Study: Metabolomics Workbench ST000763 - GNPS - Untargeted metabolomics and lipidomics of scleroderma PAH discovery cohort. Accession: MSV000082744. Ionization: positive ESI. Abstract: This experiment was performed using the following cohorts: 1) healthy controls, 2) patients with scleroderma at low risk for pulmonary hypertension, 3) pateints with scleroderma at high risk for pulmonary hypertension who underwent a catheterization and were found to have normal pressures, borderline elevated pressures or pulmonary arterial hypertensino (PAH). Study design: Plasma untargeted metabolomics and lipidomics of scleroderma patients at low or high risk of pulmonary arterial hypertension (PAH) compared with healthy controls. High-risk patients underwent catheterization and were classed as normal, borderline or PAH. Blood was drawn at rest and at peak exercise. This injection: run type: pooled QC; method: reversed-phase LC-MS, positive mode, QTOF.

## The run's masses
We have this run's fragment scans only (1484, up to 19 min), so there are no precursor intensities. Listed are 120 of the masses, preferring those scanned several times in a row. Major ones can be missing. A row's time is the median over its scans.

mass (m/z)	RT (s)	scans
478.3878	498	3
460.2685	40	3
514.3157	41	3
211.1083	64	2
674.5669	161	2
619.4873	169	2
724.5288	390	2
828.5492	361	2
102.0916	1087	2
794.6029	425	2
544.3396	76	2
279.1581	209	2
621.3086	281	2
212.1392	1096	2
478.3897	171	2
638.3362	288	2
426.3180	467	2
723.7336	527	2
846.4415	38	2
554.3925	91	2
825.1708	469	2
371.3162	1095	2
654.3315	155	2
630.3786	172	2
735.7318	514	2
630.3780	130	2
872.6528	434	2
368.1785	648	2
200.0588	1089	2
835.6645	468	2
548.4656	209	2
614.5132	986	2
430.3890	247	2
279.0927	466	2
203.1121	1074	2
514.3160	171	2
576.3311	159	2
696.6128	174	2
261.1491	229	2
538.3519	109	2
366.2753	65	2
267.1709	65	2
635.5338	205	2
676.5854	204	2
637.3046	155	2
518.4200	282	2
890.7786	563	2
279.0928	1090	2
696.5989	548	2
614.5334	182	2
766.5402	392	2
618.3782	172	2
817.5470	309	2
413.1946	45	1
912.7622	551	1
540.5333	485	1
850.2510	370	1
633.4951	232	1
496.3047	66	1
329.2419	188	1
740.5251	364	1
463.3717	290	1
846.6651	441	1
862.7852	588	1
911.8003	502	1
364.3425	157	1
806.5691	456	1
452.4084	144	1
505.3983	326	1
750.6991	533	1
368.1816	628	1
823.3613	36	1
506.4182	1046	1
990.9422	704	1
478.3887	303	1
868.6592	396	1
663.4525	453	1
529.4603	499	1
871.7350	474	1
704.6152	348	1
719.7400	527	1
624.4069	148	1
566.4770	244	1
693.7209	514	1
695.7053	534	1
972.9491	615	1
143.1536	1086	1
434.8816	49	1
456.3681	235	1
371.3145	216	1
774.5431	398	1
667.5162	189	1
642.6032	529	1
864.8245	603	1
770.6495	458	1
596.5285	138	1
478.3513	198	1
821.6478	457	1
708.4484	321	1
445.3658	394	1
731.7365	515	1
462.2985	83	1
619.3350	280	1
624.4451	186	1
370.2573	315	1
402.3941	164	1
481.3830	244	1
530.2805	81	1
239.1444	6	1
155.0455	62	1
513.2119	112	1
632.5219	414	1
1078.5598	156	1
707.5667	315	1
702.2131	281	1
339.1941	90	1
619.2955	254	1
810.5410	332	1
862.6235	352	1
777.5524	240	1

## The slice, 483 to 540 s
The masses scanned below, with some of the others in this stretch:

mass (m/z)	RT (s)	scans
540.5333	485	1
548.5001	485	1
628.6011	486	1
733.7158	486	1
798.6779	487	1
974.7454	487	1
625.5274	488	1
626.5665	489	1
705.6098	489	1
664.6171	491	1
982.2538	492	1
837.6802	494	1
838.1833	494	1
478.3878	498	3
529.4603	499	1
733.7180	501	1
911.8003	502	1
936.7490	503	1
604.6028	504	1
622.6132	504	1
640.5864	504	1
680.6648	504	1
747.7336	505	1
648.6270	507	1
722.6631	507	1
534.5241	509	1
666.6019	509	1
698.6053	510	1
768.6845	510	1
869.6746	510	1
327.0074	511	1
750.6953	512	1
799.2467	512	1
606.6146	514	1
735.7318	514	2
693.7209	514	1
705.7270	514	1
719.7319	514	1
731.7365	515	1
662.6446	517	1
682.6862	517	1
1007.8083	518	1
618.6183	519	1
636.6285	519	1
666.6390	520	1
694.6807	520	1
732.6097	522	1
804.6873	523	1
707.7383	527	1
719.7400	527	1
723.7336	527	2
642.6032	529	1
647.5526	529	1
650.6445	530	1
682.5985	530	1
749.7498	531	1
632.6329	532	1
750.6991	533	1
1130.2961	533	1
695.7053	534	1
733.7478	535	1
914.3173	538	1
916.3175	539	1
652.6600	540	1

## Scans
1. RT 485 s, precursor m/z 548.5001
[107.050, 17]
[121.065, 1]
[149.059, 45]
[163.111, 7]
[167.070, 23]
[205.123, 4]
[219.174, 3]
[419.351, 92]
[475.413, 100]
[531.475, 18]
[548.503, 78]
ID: Mass differences fit NH3 to 531.475. [M+NH4]+ of C35H62O3; probably Irganox 1076, CCCCCCCCCCCCCCCCCCOC(=O)CCc1cc(C(C)(C)C)c(O)c(C(C)(C)C)c1 or a near isomer. (p = 0.87). Class: Fatty Acyls.
Candidates for C35H62O3 [M+NH4]+, with the chance of each: Irganox 1076, CCCCCCCCCCCCCCCCCCOC(=O)CCc1cc(C(C)(C)C)c(O)c(C(C)(C)C)c1 (39%); octadecyl 3-(2,3-ditert-butyl-4-hydroxyphenyl)propanoate, CCCCCCCCCCCCCCCCCCOC(=O)CCc1ccc(O)c(C(C)(C)C)c1C(C)(C)C (3%); other (58%)

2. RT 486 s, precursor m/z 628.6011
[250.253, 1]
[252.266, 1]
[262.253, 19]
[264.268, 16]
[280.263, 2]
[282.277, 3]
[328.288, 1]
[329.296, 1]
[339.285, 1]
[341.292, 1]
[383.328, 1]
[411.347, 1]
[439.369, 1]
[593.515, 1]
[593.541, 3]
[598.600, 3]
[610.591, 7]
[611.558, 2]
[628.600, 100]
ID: Ion formula C42H78NO2+; adduct and structure open. (p = 0.99)

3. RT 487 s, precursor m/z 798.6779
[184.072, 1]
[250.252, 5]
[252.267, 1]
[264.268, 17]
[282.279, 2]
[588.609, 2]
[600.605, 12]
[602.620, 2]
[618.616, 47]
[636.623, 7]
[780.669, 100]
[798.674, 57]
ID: Level 4: C47H91NO8 | [M+H]+.

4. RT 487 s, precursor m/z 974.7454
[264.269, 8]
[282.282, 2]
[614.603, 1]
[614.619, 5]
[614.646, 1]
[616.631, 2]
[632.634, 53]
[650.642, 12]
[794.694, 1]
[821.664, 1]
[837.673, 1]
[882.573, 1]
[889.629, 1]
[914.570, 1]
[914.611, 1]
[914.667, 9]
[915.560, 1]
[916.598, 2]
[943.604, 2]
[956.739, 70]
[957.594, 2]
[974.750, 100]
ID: C54H104NO13+; most likely C54H103NO13 as [M+H]+. No structure assigned. (p = 0.99) Class: Sphingolipids.

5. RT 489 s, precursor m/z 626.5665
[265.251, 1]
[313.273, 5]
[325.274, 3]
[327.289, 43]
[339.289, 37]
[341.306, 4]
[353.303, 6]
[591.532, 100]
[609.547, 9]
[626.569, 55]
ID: C38H76NO5+; most likely C38H72O5 as [M+NH4]+. No structure assigned. (p = 1.00) Class: Glycerolipids.

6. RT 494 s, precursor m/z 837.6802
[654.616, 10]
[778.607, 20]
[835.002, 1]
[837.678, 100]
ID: Lipid SM 42:1;O2 (C47H95N2O6P, [M+Na]+); chains and positions are not fixed. (p = 0.94)

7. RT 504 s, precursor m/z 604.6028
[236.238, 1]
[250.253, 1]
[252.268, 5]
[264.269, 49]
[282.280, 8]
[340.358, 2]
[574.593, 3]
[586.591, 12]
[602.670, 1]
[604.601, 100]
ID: Ion formula C40H78NO2+; adduct and structure open. (p = 1.00) Class: Sphingolipids.

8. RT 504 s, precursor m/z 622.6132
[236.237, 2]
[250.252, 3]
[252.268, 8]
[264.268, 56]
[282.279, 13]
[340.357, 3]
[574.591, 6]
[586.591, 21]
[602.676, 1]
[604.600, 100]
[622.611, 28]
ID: Cer 18:1;O2/22:0, C40H79NO3, [M+H]+; ceramide by its class-specific fragments. Double-bond positions are not determined.

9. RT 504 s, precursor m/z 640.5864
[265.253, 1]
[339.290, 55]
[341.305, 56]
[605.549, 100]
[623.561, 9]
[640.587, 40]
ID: Fragments are those of a diacylglycerol. Mass fits DG 18:0_18:1, C39H74O5, as [M+NH4]+.

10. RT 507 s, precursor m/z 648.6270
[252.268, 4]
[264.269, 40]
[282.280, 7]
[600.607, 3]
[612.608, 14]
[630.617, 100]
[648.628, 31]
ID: Lipid: Cer 18:1;O2/24:1 (C42H81NO3, [M+H]+). Double-bond positions are not determined.

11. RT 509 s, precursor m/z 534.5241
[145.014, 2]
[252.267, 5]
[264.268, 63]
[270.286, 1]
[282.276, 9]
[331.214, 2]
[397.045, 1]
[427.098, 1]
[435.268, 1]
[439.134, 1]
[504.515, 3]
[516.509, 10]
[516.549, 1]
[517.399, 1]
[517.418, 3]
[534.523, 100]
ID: The fragments point to ceramide: Cer 18:1;O2/17:0, C35H69NO3, [M+H-H2O]+. Double-bond positions are not determined.

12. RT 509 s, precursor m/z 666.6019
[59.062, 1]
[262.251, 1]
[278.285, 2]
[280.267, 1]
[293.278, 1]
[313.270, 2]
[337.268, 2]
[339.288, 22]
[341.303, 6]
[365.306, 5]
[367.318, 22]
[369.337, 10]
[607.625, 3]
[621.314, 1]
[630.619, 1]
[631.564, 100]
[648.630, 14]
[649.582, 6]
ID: diacylglycerol; DG 38:2; C41H76O5; [M+NH4]+.

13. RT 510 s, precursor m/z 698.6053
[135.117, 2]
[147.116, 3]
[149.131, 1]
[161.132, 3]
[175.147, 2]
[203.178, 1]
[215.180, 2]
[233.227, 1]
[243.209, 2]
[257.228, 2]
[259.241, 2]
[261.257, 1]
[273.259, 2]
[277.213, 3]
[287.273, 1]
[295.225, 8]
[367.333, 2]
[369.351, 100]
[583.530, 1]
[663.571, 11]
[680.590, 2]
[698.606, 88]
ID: C45H80NO4+; most likely C45H76O4 as [M+NH4]+. No structure assigned. (p = 0.99) Class: Steroids and steroid derivatives.

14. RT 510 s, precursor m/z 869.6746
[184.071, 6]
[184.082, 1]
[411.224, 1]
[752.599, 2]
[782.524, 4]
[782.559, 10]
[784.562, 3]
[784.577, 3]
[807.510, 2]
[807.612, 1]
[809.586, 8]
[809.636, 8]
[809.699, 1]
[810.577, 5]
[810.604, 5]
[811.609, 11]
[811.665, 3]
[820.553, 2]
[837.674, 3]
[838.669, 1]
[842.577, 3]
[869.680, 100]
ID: Mass differences fit C3H9N to 810.604. Best ion formula, uncertain: C49H94N2O8P+.

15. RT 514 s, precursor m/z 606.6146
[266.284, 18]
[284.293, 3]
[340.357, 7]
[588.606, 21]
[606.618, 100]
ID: Ion formula C40H80NO2+; adduct and structure open. (p = 1.00). Class: Sphingolipids.
Candidates for C40H79NO2 [M+H]+, with the chance of each: N-[(E,2S,3R)-3-hydroxyoctadec-4-en-2-yl]docosanamide, CCCCCCCCCCCCCC=CC(O)C(C)NC(=O)CCCCCCCCCCCCCCCCCCCCC (43%); CCCCCCCCCCCCCC=CC(O)CCNC(=O)CCCCCCCCCCCCCCCCCCCCC (in silico) (3%); CCCCCCCCCCCCCC=CCC(CO)NC(=O)CCCCCCCCCCCCCCCCCCCCC (in silico) (3%); other (51%)

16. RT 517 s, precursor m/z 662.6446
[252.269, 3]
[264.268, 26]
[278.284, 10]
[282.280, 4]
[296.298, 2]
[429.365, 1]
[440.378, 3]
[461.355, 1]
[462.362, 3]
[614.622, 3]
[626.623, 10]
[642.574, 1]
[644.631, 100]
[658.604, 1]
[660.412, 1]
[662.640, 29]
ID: Ion formula C43H84NO3+; adduct and structure open. (p = 1.00) Class: Sphingolipids.

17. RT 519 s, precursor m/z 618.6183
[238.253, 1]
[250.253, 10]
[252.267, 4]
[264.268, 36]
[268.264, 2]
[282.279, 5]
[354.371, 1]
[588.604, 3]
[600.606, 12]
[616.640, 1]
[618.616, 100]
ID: Ion formula C41H80NO2+; adduct and structure open. (p = 1.00)

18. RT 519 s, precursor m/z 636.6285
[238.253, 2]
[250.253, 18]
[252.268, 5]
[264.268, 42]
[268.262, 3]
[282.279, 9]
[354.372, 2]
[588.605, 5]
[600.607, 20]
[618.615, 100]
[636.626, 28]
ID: Cer 41:1;O2, C41H81NO3, [M+H]+; ceramide by its class-specific fragments.

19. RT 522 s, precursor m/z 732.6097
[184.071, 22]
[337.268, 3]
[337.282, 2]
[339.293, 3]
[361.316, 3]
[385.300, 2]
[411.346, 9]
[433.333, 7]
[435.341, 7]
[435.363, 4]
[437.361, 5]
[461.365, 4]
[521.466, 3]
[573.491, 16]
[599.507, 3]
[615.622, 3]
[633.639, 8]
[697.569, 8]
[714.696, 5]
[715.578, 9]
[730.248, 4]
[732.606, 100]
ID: Level 4: C45H82NO6+.

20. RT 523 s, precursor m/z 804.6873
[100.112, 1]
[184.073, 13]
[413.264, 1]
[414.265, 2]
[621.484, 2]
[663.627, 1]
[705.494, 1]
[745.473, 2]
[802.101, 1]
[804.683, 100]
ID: [M+H]+ of PC O-38:0, C46H94NO7P (rule-based lipid annotation).

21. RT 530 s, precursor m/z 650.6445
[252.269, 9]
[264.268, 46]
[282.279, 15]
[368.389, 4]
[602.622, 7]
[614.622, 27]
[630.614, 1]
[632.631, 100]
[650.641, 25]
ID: ceramide; Cer 18:1;O2/24:0; C42H83NO3; [M+H]+.

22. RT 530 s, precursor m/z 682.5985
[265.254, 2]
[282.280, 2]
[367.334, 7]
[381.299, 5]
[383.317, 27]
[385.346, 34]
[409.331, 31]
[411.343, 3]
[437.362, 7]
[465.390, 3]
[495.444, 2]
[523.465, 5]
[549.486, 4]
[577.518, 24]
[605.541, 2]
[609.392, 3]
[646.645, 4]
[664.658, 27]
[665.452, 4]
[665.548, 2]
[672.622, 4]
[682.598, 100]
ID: triacylglycerol; TG 38:1; C41H76O6; [M+NH4]+.

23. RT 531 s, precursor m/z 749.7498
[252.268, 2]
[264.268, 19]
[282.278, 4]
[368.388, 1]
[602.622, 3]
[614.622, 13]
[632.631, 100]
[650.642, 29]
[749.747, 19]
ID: Lipid Cer 48:2;O2 (C48H93NO3, [M+NH4]+); chains and positions are not fixed. (p = 0.91)

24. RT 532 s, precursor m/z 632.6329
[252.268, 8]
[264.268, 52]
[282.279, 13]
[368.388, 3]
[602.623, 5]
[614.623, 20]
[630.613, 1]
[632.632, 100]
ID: Appears at about the same time as scan 21, and together they fit one molecule, C42H83NO3, as [M+H]+ there and [M+H-H2O]+ here. So this ion is probably C42H82NO2+.

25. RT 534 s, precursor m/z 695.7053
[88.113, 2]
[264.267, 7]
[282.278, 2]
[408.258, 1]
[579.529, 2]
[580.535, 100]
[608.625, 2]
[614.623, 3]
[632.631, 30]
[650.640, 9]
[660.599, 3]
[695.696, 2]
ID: Best ion formula, uncertain: C44H91N2O3+. Much of the strong signal is not assigned to this ion.

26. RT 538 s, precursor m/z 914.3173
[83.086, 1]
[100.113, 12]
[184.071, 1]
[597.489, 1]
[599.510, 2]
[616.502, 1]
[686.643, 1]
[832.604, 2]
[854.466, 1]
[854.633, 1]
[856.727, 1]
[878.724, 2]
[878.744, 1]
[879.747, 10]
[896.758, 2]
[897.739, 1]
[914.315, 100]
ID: Fragments with one fitting formula: 100.113 C6H14N+, 83.086 C6H11+. No confident formula. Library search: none.

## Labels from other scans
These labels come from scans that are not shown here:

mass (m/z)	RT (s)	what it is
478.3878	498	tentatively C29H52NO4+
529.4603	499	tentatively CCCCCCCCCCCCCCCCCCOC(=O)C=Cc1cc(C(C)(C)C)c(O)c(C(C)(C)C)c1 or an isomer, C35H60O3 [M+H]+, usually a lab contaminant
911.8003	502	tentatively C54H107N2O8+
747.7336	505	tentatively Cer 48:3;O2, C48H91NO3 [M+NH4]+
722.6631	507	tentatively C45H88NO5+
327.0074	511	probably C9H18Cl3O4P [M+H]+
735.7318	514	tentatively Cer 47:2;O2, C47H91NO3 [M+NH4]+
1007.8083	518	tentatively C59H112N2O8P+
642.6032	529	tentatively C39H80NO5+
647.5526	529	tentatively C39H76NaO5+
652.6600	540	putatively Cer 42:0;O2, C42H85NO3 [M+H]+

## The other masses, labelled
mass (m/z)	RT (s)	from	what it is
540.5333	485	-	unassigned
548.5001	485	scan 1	likely Irganox 1076 or an isomer, C35H62O3 [M+NH4]+, usually a lab contaminant
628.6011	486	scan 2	C42H78NO2+
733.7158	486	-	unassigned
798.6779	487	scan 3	probably C47H91NO8 [M+H]+
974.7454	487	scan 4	probably C54H103NO13 [M+H]+
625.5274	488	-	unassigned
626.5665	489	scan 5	probably C38H72O5 [M+NH4]+
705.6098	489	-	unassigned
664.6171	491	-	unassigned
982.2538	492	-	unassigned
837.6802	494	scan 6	SM 42:1;O2, C47H95N2O6P [M+Na]+
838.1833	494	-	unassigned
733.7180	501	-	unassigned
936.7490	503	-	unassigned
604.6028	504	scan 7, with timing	probably [M+H-H2O]+ of the molecule that gives 622.6132 (Cer 18:1;O2/22:0)
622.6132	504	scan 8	Cer 18:1;O2/22:0, C40H79NO3 [M+H]+
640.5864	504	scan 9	DG 18:0_18:1, C39H74O5 [M+NH4]+
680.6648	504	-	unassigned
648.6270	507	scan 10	Cer 18:1;O2/24:1, C42H81NO3 [M+H]+
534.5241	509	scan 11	Cer 18:1;O2/17:0, C35H69NO3 [M+H-H2O]+
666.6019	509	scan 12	DG 38:2, C41H76O5 [M+NH4]+
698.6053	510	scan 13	probably C45H76O4 [M+NH4]+
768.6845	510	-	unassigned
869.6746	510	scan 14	tentatively C49H94N2O8P+
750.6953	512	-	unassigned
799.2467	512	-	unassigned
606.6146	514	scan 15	C40H80NO2+
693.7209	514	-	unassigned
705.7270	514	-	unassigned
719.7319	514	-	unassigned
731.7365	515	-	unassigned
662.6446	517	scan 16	C43H84NO3+
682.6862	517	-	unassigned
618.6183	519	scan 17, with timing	probably [M+H-H2O]+ of the molecule that gives 636.6285 (Cer 41:1;O2)
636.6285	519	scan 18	Cer 41:1;O2, C41H81NO3 [M+H]+
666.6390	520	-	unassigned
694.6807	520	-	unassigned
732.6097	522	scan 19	C45H82NO6+
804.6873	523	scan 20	PC O-38:0, C46H94NO7P [M+H]+
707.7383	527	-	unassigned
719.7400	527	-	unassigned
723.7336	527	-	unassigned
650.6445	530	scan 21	Cer 18:1;O2/24:0, C42H83NO3 [M+H]+
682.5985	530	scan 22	TG 38:1, C41H76O6 [M+NH4]+
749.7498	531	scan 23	Cer 48:2;O2, C48H93NO3 [M+NH4]+
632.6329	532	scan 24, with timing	probably [M+H-H2O]+ of the molecule that gives 650.6445 (Cer 18:1;O2/24:0)
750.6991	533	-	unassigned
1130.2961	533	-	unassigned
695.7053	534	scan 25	tentatively C44H91N2O3+ (the spectrum may be mixed)
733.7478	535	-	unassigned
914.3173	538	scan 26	unassigned
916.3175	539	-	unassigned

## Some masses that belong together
- At 504 s, 2 masses probably come from one molecule, Cer 18:1;O2/22:0 (C40H79NO3): 622.6132 [M+H]+ and 604.6028 [M+H-H2O]+.
- At 519 s, 2 masses probably come from one molecule, Cer 41:1;O2 (C41H81NO3): 636.6285 [M+H]+ and 618.6183 [M+H-H2O]+.
- At 530 s, 2 masses probably come from one molecule, Cer 18:1;O2/24:0 (C42H83NO3): 650.6445 [M+H]+ and 632.6329 [M+H-H2O]+.